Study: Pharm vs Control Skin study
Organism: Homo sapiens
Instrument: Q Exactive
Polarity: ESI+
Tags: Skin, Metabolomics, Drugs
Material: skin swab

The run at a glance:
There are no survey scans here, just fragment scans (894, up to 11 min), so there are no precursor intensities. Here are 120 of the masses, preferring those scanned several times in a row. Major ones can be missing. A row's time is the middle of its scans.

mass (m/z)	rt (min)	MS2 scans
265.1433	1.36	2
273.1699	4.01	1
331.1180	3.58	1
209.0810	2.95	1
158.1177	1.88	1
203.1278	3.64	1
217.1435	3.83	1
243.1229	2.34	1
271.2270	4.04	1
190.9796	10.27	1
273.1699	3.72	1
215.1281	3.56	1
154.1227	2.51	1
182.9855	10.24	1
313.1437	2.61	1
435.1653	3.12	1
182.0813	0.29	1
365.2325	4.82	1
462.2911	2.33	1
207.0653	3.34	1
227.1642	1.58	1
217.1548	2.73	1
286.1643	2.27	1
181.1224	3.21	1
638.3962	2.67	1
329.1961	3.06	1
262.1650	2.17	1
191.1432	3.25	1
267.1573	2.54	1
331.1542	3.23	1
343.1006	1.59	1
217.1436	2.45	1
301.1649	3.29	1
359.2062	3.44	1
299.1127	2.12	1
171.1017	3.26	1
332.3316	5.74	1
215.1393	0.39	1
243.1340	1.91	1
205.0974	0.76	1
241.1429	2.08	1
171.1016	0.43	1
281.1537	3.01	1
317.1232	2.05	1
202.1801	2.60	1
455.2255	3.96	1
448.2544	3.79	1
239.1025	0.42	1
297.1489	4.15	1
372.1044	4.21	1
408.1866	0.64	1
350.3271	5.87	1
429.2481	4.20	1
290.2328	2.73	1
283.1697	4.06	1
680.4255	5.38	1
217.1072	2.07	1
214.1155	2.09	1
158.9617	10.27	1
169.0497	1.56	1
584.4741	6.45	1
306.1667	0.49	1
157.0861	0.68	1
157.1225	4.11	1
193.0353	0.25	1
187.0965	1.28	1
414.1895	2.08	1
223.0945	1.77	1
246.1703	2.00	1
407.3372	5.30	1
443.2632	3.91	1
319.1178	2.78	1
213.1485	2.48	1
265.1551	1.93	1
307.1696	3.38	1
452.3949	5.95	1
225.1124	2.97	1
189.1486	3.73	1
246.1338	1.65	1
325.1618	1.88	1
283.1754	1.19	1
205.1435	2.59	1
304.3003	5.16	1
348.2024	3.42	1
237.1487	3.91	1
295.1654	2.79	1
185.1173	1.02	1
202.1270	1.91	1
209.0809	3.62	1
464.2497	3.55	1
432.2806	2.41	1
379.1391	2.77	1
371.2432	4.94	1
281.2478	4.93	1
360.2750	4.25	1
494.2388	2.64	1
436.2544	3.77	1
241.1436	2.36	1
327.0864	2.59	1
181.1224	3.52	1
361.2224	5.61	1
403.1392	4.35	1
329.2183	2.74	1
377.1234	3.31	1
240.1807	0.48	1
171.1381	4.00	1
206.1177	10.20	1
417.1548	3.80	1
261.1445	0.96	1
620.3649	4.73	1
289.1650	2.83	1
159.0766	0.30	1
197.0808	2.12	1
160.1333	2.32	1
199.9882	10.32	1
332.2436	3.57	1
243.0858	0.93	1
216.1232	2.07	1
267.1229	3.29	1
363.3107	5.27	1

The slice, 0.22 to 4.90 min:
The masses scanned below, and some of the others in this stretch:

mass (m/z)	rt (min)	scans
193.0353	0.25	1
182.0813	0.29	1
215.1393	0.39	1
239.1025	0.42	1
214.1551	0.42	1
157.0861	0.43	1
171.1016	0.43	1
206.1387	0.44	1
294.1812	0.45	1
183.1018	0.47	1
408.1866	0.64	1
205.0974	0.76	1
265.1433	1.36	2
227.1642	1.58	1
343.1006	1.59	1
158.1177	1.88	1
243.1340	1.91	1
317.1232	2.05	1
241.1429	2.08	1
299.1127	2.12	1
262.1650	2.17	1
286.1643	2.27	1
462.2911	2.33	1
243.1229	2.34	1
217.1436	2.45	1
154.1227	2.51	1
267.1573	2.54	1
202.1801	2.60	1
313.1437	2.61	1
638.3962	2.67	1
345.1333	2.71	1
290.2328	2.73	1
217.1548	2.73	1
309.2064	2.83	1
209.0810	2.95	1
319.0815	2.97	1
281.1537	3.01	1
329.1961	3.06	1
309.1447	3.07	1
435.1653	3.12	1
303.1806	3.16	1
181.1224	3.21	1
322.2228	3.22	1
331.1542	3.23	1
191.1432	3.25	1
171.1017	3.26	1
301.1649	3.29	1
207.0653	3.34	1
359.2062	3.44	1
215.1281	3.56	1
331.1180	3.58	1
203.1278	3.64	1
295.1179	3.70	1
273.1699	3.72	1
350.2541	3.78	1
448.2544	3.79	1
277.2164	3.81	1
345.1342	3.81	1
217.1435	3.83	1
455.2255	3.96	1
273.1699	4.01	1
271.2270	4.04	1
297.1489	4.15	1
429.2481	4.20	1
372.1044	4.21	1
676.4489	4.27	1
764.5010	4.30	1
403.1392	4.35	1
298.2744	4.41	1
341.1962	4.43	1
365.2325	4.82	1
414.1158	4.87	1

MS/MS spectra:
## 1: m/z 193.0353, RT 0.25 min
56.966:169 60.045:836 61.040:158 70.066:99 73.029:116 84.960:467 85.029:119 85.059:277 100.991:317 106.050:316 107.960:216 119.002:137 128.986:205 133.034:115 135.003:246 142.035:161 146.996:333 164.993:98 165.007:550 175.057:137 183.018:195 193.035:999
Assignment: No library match. Formula: undetermined. Fragments with one fitting formula: 85.029 C4H5O2+, 73.029 C3H5O2+.

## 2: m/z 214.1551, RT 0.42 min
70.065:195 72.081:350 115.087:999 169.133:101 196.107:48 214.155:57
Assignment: [M+H]+ of C10H19N3O2; a weak lead is 1-[(2S)-2-amino-3-methylbutanoyl]pyrrolidine-2-carboxamide, CC(C)C(N)C(=O)N1CCCC1C(N)=O or something close to it. Estimated probability 0.56. Class: Carboxylic acids and derivatives.
Peak assignments:
m/z 70.065 C4H8N+
m/z 72.081 C4H10N+
m/z 115.087 C5H11N2O+ (loss of C5H9NO)
m/z 169.133 C9H17N2O+ (loss of CH3NO)
m/z 214.155 C10H20N3O2+ (precursor)

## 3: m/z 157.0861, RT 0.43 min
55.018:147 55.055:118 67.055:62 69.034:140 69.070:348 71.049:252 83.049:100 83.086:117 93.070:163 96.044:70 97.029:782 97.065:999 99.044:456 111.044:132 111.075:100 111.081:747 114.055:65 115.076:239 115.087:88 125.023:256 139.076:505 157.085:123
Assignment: Ion formula C8H13O3+; adduct and structure open. Estimated probability 1.00.
Peak assignments:
m/z 55.018 C3H3O+
m/z 55.055 C4H7+
m/z 67.055 C5H7+ (loss of C3H6O3)
m/z 69.034 C4H5O+ (loss of C4H8O2)
m/z 69.070 C5H9+ (loss of C3H4O3)
m/z 71.049 C4H7O+ (loss of C4H6O2)
m/z 83.049 C5H7O+ (loss of C3H6O2)
m/z 83.086 C6H11+ (loss of C2H2O3)
m/z 93.070 C7H9+ (loss of CH2O2 + H2O)
m/z 97.029 C5H5O2+ (loss of C3H8O)
m/z 97.065 C6H9O+ (loss of C2H4O2)
m/z 99.044 C5H7O2+ (loss of C3H6O)
m/z 111.044 C6H7O2+ (loss of C2H6O)
m/z 111.081 C7H11O+ (loss of CH2O2)
m/z 115.076 C6H11O2+ (loss of C2H2O)
m/z 139.076 C8H11O2+ (loss of H2O)
m/z 157.085 C8H13O3+ (precursor)

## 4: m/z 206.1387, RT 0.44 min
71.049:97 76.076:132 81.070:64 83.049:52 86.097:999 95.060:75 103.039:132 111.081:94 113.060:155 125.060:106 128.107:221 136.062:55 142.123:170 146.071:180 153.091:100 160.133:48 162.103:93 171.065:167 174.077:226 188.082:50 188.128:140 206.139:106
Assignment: Likely formula C9H19NO4 ([M+H]+, ion C9H20NO4+). Estimated probability 0.75.
Peak assignments:
m/z 71.049 C4H7O+
m/z 76.076 C3H10NO+
m/z 81.070 C6H9+
m/z 83.049 C5H7O+
m/z 86.097 C5H12N+
m/z 103.039 C4H7O3+
m/z 111.081 C7H11O+
m/z 113.060 C6H9O2+
m/z 125.060 C7H9O2+
m/z 128.107 C7H14NO+ (loss of C2H6O3)
m/z 142.123 C8H16NO+ (loss of CH2O2 + H2O)
m/z 153.091 C9H13O2+ (loss of 2 H2O + NH3)
m/z 160.133 C8H18NO2+ (loss of CH2O2)
m/z 188.128 C9H18NO3+ (loss of H2O)
m/z 206.139 C9H20NO4+ (precursor)
Structure candidates for C9H19NO4 [M+H]+, most likely first:
0.17 Dexpanthenol, CC(C)(CO)C(O)C(=O)NCCCO
0.12 CC(C)CC(NC(C)C(O)O)C(=O)O
0.08 CCC(C)C(NC(C)C(O)O)C(=O)O
0.03 CC(O)CNC(=O)C(O)C(C)(C)CO (in silico)
0.60 other

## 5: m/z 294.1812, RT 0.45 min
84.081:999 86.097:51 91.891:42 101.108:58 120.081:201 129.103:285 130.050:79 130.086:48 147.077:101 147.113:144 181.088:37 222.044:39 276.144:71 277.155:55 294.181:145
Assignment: [M+H]+ of C15H23N3O3; a weak lead is Lysylphenylalanine, NCCCCC(N)C(=O)NC(Cc1ccccc1)C(=O)O or something close to it. Estimated probability 0.57.
Peak assignments:
m/z 84.081 C5H10N+
m/z 86.097 C5H12N+
m/z 101.108 C5H13N2+
m/z 120.081 C8H10N+
m/z 129.103 C6H13N2O+
m/z 130.050 C5H8NO3+
m/z 130.086 C6H12NO2+
m/z 147.077 C5H11N2O3+
m/z 147.113 C6H15N2O2+
m/z 277.155 C15H21N2O3+ (loss of NH3)
m/z 294.181 C15H24N3O3+ (precursor)

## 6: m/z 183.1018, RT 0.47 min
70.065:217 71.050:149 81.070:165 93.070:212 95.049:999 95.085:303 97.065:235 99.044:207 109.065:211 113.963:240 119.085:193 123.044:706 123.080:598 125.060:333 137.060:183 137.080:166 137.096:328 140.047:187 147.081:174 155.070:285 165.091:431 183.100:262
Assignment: Precursor ion composition C10H15O3+; no structure assigned.
Peak assignments:
m/z 71.050 C4H7O+
m/z 81.070 C6H9+
m/z 93.070 C7H9+ (loss of C3H6O3)
m/z 95.049 C6H7O+ (loss of C4H8O2)
m/z 95.085 C7H11+ (loss of C3H4O3)
m/z 97.065 C6H9O+ (loss of C4H6O2)
m/z 99.044 C5H7O2+ (loss of C5H8O)
m/z 109.065 C7H9O+ (loss of C3H6O2)
m/z 119.085 C9H11+ (loss of CH2O2 + H2O)
m/z 123.044 C7H7O2+ (loss of C3H8O)
m/z 123.080 C8H11O+ (loss of C2H4O2)
m/z 125.060 C7H9O2+ (loss of C3H6O)
m/z 137.060 C8H9O2+ (loss of C2H6O)
m/z 137.096 C9H13O+ (loss of CH2O2)
m/z 140.047 C7H8O3+•
m/z 147.081 C10H11O+ (loss of 2 H2O)
m/z 155.070 C8H11O3+ (loss of C2H4)
m/z 165.091 C10H13O2+ (loss of H2O)
m/z 183.100 C10H15O3+ (precursor)

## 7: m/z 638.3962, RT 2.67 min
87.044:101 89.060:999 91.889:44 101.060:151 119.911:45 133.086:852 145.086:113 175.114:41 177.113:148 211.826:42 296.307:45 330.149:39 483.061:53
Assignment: Likely formula C27H56O15 ([M+NH4]+, ion C27H60NO15+). Estimated probability 0.94.
Peak assignments:
m/z 87.044 C4H7O2+
m/z 89.060 C4H9O2+
m/z 101.060 C5H9O2+
m/z 133.086 C6H13O3+
m/z 145.086 C7H13O3+
m/z 177.113 C8H17O4+
Structure candidates for C27H56O15 [M+NH4]+, most likely first:
0.11 OCCOCCOCCOCCOCCOCCOCCOCCOCCOCCOCCOCOCCOCCO
0.10 OCCOCCOCCOCCOCCOCCOCC(O)COCCOCCOCCOCCOCCOCCO (in silico)
0.79 other

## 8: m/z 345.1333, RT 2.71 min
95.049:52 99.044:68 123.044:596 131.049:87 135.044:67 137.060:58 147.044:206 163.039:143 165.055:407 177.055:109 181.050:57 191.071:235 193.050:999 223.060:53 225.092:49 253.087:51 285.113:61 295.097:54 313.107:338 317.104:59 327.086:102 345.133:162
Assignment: Ion formula C19H21O6+; adduct and structure open. Estimated probability 0.98.
Peak assignments:
m/z 95.049 C6H7O+
m/z 99.044 C5H7O2+
m/z 123.044 C7H7O2+
m/z 131.049 C9H7O+
m/z 135.044 C8H7O2+
m/z 137.060 C8H9O2+
m/z 147.044 C9H7O2+
m/z 163.039 C9H7O3+
m/z 165.055 C9H9O3+
m/z 177.055 C10H9O3+
m/z 181.050 C9H9O4+
m/z 191.071 C11H11O3+
m/z 193.050 C10H9O4+
m/z 223.060 C11H11O5+
m/z 225.092 C15H13O2+
m/z 253.087 C16H13O3+ (loss of C3H8O3)
m/z 285.113 C17H17O4+ (loss of C2H4O2)
m/z 295.097 C18H15O4+
m/z 313.107 C18H17O5+ (loss of CH4O)
m/z 345.133 C19H21O6+ (precursor)

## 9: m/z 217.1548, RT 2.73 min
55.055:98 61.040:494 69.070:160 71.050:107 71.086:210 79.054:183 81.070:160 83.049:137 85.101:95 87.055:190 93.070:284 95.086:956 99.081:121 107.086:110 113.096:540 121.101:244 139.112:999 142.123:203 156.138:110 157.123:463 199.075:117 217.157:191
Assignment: Ion formula C10H21N2O3+; adduct and structure open. Estimated probability 0.98.
Peak assignments:
m/z 55.055 C4H7+
m/z 69.070 C5H9+
m/z 71.050 C4H7O+
m/z 71.086 C5H11+
m/z 79.054 C6H7+
m/z 81.070 C6H9+
m/z 83.049 C5H7O+
m/z 85.101 C6H13+
m/z 87.055 C3H7N2O+
m/z 93.070 C7H9+
m/z 95.086 C7H11+
m/z 99.081 C6H11O+
m/z 107.086 C8H11+
m/z 113.096 C7H13O+
m/z 121.101 C9H13+
m/z 139.112 C9H15O+ (loss of CH6N2O2)
m/z 142.123 C8H16NO+ (loss of C2H5NO2)
m/z 156.138 C9H18NO+ (loss of CH3NO2)
m/z 157.123 C9H17O2+ (loss of CH4N2O)
m/z 217.157 C10H21N2O3+ (precursor)

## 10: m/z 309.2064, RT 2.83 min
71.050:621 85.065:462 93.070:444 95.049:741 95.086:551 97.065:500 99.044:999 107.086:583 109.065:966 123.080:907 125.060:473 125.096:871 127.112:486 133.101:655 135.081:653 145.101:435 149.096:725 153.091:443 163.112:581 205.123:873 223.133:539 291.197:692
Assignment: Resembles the [M+H-H2O]+ spectrum of FA 18:3;O2 (m/z 293.2111); the precursor differs by +O. That gives C18H29O4+. The link is tentative.
Peak assignments:
m/z 71.050 C4H7O+
m/z 85.065 C5H9O+
m/z 93.070 C7H9+
m/z 95.049 C6H7O+
m/z 95.086 C7H11+
m/z 97.065 C6H9O+
m/z 99.044 C5H7O2+
m/z 107.086 C8H11+
m/z 109.065 C7H9O+
m/z 123.080 C8H11O+
m/z 125.060 C7H9O2+
m/z 125.096 C8H13O+
m/z 133.101 C10H13+
m/z 135.081 C9H11O+
m/z 145.101 C11H13+
m/z 149.096 C10H13O+
m/z 153.091 C9H13O2+
m/z 163.112 C11H15O+
m/z 205.123 C13H17O2+
m/z 223.133 C13H19O3+ (loss of C5H10O)
m/z 291.197 C18H27O3+ (loss of H2O)

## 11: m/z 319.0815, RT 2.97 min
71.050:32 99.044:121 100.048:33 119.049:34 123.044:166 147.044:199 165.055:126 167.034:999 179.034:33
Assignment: Likely formula C16H14O7 ([M+H]+, ion C16H15O7+). Estimated probability 0.96.
Peak assignments:
m/z 99.044 C5H7O2+
m/z 123.044 C7H7O2+
m/z 147.044 C9H7O2+
m/z 165.055 C9H9O3+
m/z 167.034 C8H7O4+
Structure candidates for C16H14O7 [M+H]+, most likely first:
0.09 O=Cc1c(O)cc(O)c2c1OC(c1ccc(O)c(O)c1)C(O)C2
0.08 O=Cc1c(O)cc2c(c1O)CC(O)C(c1ccc(O)c(O)c1)O2
0.83 other

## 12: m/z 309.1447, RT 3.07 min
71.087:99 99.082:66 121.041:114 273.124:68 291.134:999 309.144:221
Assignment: Likely formula C15H20N2O5 ([M+H]+, ion C15H21N2O5+). This scan alone may not settle the call. Estimated probability 0.78.
Peak assignments:
m/z 273.124 C15H17N2O3+ (loss of 2 H2O)
m/z 291.134 C15H19N2O4+ (loss of H2O)
m/z 309.144 C15H21N2O5+ (precursor)

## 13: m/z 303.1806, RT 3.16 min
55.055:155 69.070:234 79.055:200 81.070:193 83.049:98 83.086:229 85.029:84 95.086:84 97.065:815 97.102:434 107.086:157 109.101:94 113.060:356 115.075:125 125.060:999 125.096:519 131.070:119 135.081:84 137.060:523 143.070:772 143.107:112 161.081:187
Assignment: Ion formula C15H27O6+; adduct and structure open. Estimated probability 0.99.
Peak assignments:
m/z 55.055 C4H7+
m/z 69.070 C5H9+
m/z 79.055 C6H7+
m/z 81.070 C6H9+
m/z 83.049 C5H7O+
m/z 83.086 C6H11+
m/z 85.029 C4H5O2+
m/z 95.086 C7H11+
m/z 97.065 C6H9O+
m/z 97.102 C7H13+
m/z 107.086 C8H11+
m/z 109.101 C8H13+
m/z 113.060 C6H9O2+
m/z 115.075 C6H11O2+
m/z 125.060 C7H9O2+
m/z 125.096 C8H13O+
m/z 131.070 C6H11O3+
m/z 135.081 C9H11O+
m/z 137.060 C8H9O2+
m/z 143.070 C7H11O3+
m/z 143.107 C8H15O2+
m/z 161.081 C7H13O4+

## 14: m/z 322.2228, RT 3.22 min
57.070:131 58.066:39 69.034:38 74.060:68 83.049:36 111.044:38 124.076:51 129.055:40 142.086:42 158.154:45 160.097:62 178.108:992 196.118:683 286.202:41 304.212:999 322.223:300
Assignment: Likely formula C15H31NO6 ([M+H]+, ion C15H32NO6+). Estimated probability 1.00. Class: Fatty Acyls.
Peak assignments:
m/z 57.070 C4H9+
m/z 74.060 C3H8NO+
m/z 124.076 C7H10NO+
m/z 129.055 C6H9O3+
m/z 142.086 C7H12NO2+
m/z 158.154 C9H20NO+
m/z 160.097 C7H14NO3+
m/z 178.108 C7H16NO4+
m/z 196.118 C7H18NO5+
m/z 286.202 C15H28NO4+ (loss of 2 H2O)
m/z 304.212 C15H30NO5+ (loss of H2O)
m/z 322.223 C15H32NO6+ (precursor)
Structure candidates for C15H31NO6 [M+H]+, most likely first:
0.44 CCCCCCCC(=O)N(C)CC(O)C(O)C(O)C(O)CO
0.56 other

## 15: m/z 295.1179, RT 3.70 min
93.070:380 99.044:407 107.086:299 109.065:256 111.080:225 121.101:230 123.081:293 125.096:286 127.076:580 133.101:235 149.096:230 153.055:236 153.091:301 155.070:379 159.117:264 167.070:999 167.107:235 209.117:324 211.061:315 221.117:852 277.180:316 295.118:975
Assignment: Tentative composition C15H19O6+. Estimated probability 0.79.
Peak assignments:
m/z 93.070 C7H9+
m/z 99.044 C5H7O2+
m/z 107.086 C8H11+
m/z 109.065 C7H9O+
m/z 111.080 C7H11O+
m/z 121.101 C9H13+
m/z 123.081 C8H11O+
m/z 125.096 C8H13O+
m/z 127.076 C7H11O2+
m/z 133.101 C10H13+
m/z 149.096 C10H13O+
m/z 153.055 C8H9O3+
m/z 153.091 C9H13O2+
m/z 155.070 C8H11O3+
m/z 159.117 C12H15+
m/z 167.070 C9H11O3+
m/z 167.107 C10H15O2+
m/z 209.117 C12H17O3+ (loss of C3H2O3)
m/z 211.061 C10H11O5+ (loss of C5H8O)
m/z 221.117 C13H17O3+ (loss of C2H2O3)
m/z 295.118 C15H19O6+ (precursor)
Structure candidates for C15H18O6 [M+H]+, most likely first:
0.11 Tutin, C=C(C)C1C2OC(=O)C1C1(O)C3OC3C3(CO3)C1(C)C2O
0.04 Corianin, C=C(C)C1C2OC(=O)C1C1(O)C3OC3C3(O)COC2C31C
0.85 other

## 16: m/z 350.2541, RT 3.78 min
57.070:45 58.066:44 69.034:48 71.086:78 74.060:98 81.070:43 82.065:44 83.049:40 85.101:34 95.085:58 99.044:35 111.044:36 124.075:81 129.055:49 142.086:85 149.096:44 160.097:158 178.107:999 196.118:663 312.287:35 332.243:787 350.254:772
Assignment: [M+H]+ of C17H35NO6; a weak lead is CCCCCCCCCC(=O)N(C)CC(O)C(O)C(O)C(O)CO or something close to it. Estimated probability 0.51.
Peak assignments:
m/z 57.070 C4H9+
m/z 58.066 C3H8N+
m/z 69.034 C4H5O+
m/z 71.086 C5H11+
m/z 74.060 C3H8NO+
m/z 81.070 C6H9+
m/z 82.065 C5H8N+
m/z 83.049 C5H7O+
m/z 95.085 C7H11+
m/z 124.075 C7H10NO+
m/z 129.055 C6H9O3+
m/z 142.086 C7H12NO2+
m/z 149.096 C10H13O+
m/z 160.097 C7H14NO3+
m/z 178.107 C7H16NO4+
m/z 196.118 C7H18NO5+
m/z 332.243 C17H34NO5+ (loss of H2O)
m/z 350.254 C17H36NO6+ (precursor)
Structure candidates for C17H35NO6 [M+H]+, most likely first:
0.41 CCCCCCCCCC(=O)N(C)CC(O)C(O)C(O)C(O)CO
0.59 other

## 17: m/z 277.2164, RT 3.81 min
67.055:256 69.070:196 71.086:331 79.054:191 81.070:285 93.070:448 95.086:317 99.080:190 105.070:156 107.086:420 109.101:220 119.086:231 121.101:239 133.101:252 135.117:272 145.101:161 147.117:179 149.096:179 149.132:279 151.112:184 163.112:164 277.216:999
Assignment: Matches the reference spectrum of FA 18:3;O: C18H30O3, ion [M+H-H2O]+.
Peak assignments:
m/z 67.055 C5H7+
m/z 69.070 C5H9+
m/z 71.086 C5H11+
m/z 79.054 C6H7+
m/z 81.070 C6H9+
m/z 93.070 C7H9+
m/z 95.086 C7H11+
m/z 99.080 C6H11O+
m/z 105.070 C8H9+
m/z 107.086 C8H11+
m/z 109.101 C8H13+
m/z 119.086 C9H11+
m/z 121.101 C9H13+
m/z 133.101 C10H13+
m/z 135.117 C10H15+
m/z 145.101 C11H13+
m/z 147.117 C11H15+
m/z 149.132 C11H17+
m/z 151.112 C10H15O+
m/z 163.112 C11H15O+
m/z 277.216 C18H29O2+ (precursor)

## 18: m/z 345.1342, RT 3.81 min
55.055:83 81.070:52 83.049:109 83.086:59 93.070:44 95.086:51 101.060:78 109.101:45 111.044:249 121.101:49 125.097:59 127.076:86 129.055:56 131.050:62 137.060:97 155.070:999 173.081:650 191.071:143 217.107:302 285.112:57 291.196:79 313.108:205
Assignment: Tentative composition C19H21O6+. This scan alone may not settle the call. Estimated probability 0.81.
Peak assignments:
m/z 55.055 C4H7+
m/z 81.070 C6H9+
m/z 83.049 C5H7O+
m/z 83.086 C6H11+
m/z 93.070 C7H9+
m/z 95.086 C7H11+
m/z 101.060 C5H9O2+
m/z 109.101 C8H13+
m/z 111.044 C6H7O2+
m/z 121.101 C9H13+
m/z 125.097 C8H13O+
m/z 127.076 C7H11O2+
m/z 129.055 C6H9O3+
m/z 131.050 C9H7O+
m/z 137.060 C8H9O2+
m/z 155.070 C8H11O3+
m/z 173.081 C8H13O4+
m/z 191.071 C11H11O3+
m/z 285.112 C17H17O4+ (loss of C2H4O2)
m/z 313.108 C18H17O5+ (loss of CH4O)

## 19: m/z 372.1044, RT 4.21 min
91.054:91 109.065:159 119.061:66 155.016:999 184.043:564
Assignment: Tentative composition C15H22N3O4S2+. Estimated probability 0.65.
Peak assignments:
m/z 91.054 C7H7+
m/z 109.065 C7H9O+
m/z 119.061 C7H7N2+
m/z 155.016 C7H7O2S+
m/z 184.043 C8H10NO2S+

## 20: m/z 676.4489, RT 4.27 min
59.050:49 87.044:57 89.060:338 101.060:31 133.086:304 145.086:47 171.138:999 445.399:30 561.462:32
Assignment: Likely formula C31H62O14 ([M+NH4]+, ion C31H66NO14+). Estimated probability 0.97.
Peak assignments:
m/z 59.050 C3H7O+
m/z 87.044 C4H7O2+
m/z 89.060 C4H9O2+
m/z 133.086 C6H13O3+
m/z 145.086 C7H13O3+
m/z 171.138 C10H19O2+
Structure candidates for C31H62O14 [M+NH4]+, most likely first:
0.11 CCCCCCCC(=O)OCCOCCOCCOCCOCCOCCOCC(O)COCCOCCOCCOCCO (in silico)
0.04 CCCCCCCC(=O)OCCOCCOCCOCCOCCOCCOCCOCCOCCOCCOCC(O)CO (in silico)
0.03 CCCCCCCC(=O)OCCOCCOCCOCCOCCOCCOCCOCC(O)COCCOCCOCCO (in silico)
0.82 other

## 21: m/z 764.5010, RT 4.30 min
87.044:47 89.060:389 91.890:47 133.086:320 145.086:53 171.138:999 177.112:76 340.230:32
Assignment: Likely formula C35H70O16 ([M+NH4]+, ion C35H74NO16+). Estimated probability 0.76.
Peak assignments:
m/z 87.044 C4H7O2+
m/z 89.060 C4H9O2+
m/z 133.086 C6H13O3+
m/z 145.086 C7H13O3+
m/z 171.138 C10H19O2+
m/z 177.112 C8H17O4+

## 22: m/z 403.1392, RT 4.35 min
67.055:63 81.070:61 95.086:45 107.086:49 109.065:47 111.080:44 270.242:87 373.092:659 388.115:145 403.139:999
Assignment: Likely formula C21H22O8 ([M+H]+, ion C21H23O8+). Estimated probability 0.73.
Peak assignments:
m/z 67.055 C5H7+
m/z 81.070 C6H9+
m/z 95.086 C7H11+
m/z 107.086 C8H11+
m/z 109.065 C7H9O+
m/z 111.080 C7H11O+
m/z 373.092 C19H17O8+ (loss of C2H6)
m/z 388.115 C20H20O8+•
m/z 403.139 C21H23O8+ (precursor)
Structure candidates for C21H22O8 [M+H]+, most likely first:
0.15 Nobiletin, COc1ccc(-c2cc(=O)c3c(OC)c(OC)c(OC)c(OC)c3o2)cc1OC
0.12 COc1ccc(OC)c(-c2cc(=O)c3c(OC)c(OC)c(OC)c(OC)c3o2)c1
0.73 other

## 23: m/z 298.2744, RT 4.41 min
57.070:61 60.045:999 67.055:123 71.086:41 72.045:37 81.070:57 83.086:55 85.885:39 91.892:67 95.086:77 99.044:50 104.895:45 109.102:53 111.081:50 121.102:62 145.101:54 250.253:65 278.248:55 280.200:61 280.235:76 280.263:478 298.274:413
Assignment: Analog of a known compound (CCCCCCCCCCCCCCCC(=O)NCC(C)O); mass difference -16.0313, -CH4. So [M+H]+ of C18H35NO2. The link is tentative.
Peak assignments:
m/z 60.045 C2H6NO+
m/z 67.055 C5H7+
m/z 81.070 C6H9+
m/z 83.086 C6H11+
m/z 95.086 C7H11+
m/z 109.102 C8H13+
m/z 280.263 C18H34NO+ (loss of H2O)
m/z 298.274 C18H36NO2+ (precursor)

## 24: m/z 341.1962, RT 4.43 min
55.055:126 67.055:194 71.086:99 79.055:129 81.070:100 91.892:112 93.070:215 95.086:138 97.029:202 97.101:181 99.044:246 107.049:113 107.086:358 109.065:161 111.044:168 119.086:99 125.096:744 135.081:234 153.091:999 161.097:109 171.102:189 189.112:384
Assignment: Ion formula C18H29O6+; adduct and structure open. This scan alone may not settle the call. Estimated probability 0.92.
Peak assignments:
m/z 55.055 C4H7+
m/z 67.055 C5H7+
m/z 71.086 C5H11+
m/z 79.055 C6H7+
m/z 81.070 C6H9+
m/z 93.070 C7H9+
m/z 95.086 C7H11+
m/z 97.029 C5H5O2+
m/z 97.101 C7H13+
m/z 99.044 C5H7O2+
m/z 107.049 C7H7O+
m/z 107.086 C8H11+
m/z 109.065 C7H9O+
m/z 111.044 C6H7O2+
m/z 119.086 C9H11+
m/z 125.096 C8H13O+
m/z 135.081 C9H11O+
m/z 153.091 C9H13O2+
m/z 161.097 C11H13O+
m/z 171.102 C9H15O3+
m/z 189.112 C9H17O4+

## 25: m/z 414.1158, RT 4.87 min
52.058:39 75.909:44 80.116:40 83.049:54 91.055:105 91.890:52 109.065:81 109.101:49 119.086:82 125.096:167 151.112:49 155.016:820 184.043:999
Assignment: Likely formula C17H23N3O5S2 ([M+H]+, ion C17H24N3O5S2+). Estimated probability 0.70.
Peak assignments:
m/z 83.049 C5H7O+
m/z 91.055 C7H7+
m/z 109.065 C7H9O+
m/z 109.101 C8H13+
m/z 119.086 C9H11+
m/z 125.096 C8H13O+
m/z 151.112 C10H15O+
m/z 155.016 C7H7O2S+
m/z 184.043 C8H10NO2S+

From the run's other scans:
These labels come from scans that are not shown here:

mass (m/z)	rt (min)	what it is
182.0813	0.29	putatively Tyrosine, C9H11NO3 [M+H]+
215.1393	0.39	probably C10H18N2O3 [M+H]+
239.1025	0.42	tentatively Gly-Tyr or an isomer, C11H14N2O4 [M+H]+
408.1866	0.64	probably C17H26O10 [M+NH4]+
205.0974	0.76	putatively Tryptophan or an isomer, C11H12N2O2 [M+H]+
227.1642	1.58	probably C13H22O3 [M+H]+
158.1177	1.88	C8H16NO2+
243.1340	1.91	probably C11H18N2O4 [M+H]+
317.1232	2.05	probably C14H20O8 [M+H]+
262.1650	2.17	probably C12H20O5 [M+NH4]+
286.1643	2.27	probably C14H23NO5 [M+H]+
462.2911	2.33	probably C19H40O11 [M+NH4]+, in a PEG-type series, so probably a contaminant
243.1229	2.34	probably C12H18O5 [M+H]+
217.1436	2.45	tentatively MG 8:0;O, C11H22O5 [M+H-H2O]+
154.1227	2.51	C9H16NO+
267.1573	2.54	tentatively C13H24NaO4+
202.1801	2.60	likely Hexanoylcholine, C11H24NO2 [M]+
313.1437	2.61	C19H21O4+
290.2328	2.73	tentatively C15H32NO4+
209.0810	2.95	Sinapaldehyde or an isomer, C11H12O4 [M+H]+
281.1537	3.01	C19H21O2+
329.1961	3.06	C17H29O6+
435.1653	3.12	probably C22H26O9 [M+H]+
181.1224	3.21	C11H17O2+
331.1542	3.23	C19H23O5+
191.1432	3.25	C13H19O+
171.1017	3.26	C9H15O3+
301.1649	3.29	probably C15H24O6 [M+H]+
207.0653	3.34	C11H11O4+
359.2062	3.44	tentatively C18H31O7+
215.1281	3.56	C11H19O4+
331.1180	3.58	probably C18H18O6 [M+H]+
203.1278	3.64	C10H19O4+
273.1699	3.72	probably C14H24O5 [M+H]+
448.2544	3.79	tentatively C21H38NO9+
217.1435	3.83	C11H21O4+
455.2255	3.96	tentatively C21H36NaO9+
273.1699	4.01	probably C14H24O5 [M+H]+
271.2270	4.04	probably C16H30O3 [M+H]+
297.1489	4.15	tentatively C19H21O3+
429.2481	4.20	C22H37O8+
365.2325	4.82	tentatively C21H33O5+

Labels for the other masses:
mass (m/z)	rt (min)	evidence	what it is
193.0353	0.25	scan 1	not assigned
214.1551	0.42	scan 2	tentatively 1-[(2S)-2-amino-3-methylbutanoyl]pyrrolidine-2-carboxamide or an isomer, C10H19N3O2 [M+H]+
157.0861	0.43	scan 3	C8H13O3+
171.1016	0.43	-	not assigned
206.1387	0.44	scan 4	probably C9H19NO4 [M+H]+
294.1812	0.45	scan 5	tentatively Lysylphenylalanine or an isomer, C15H23N3O3 [M+H]+
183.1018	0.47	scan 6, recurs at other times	C10H15O3+ (perhaps background, or a peak's tail)
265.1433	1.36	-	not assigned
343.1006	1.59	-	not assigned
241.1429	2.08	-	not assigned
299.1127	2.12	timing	probably [M+H-H2O]+ of the molecule that gives 317.1232 (C14H20O8)
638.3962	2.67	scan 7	probably C27H56O15 [M+NH4]+, in a PEG-type series, so probably a contaminant
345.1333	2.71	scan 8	C19H21O6+
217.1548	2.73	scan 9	C10H21N2O3+
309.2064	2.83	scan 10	C18H29O4+
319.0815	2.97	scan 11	probably C16H14O7 [M+H]+
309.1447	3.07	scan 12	probably C15H20N2O5 [M+H]+
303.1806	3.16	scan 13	C15H27O6+
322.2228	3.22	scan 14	probably C15H31NO6 [M+H]+
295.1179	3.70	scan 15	tentatively C15H19O6+
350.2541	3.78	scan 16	tentatively CCCCCCCCCC(=O)N(C)CC(O)C(O)C(O)C(O)CO or an isomer, C17H35NO6 [M+H]+
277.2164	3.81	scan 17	putatively FA 18:3;O, C18H30O3 [M+H-H2O]+
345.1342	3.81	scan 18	tentatively C19H21O6+
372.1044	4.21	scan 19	tentatively C15H22N3O4S2+
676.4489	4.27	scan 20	probably C31H62O14 [M+NH4]+
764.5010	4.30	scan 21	probably C35H70O16 [M+NH4]+
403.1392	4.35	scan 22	probably C21H22O8 [M+H]+
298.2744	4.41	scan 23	probably C18H35NO2 [M+H]+
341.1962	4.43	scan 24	probably C18H29O6+
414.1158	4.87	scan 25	probably C17H23N3O5S2 [M+H]+

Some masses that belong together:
- At 2.05 min, 2 masses probably come from one molecule, C14H20O8: 317.1232 [M+H]+ and 299.1127 [M+H-H2O]+.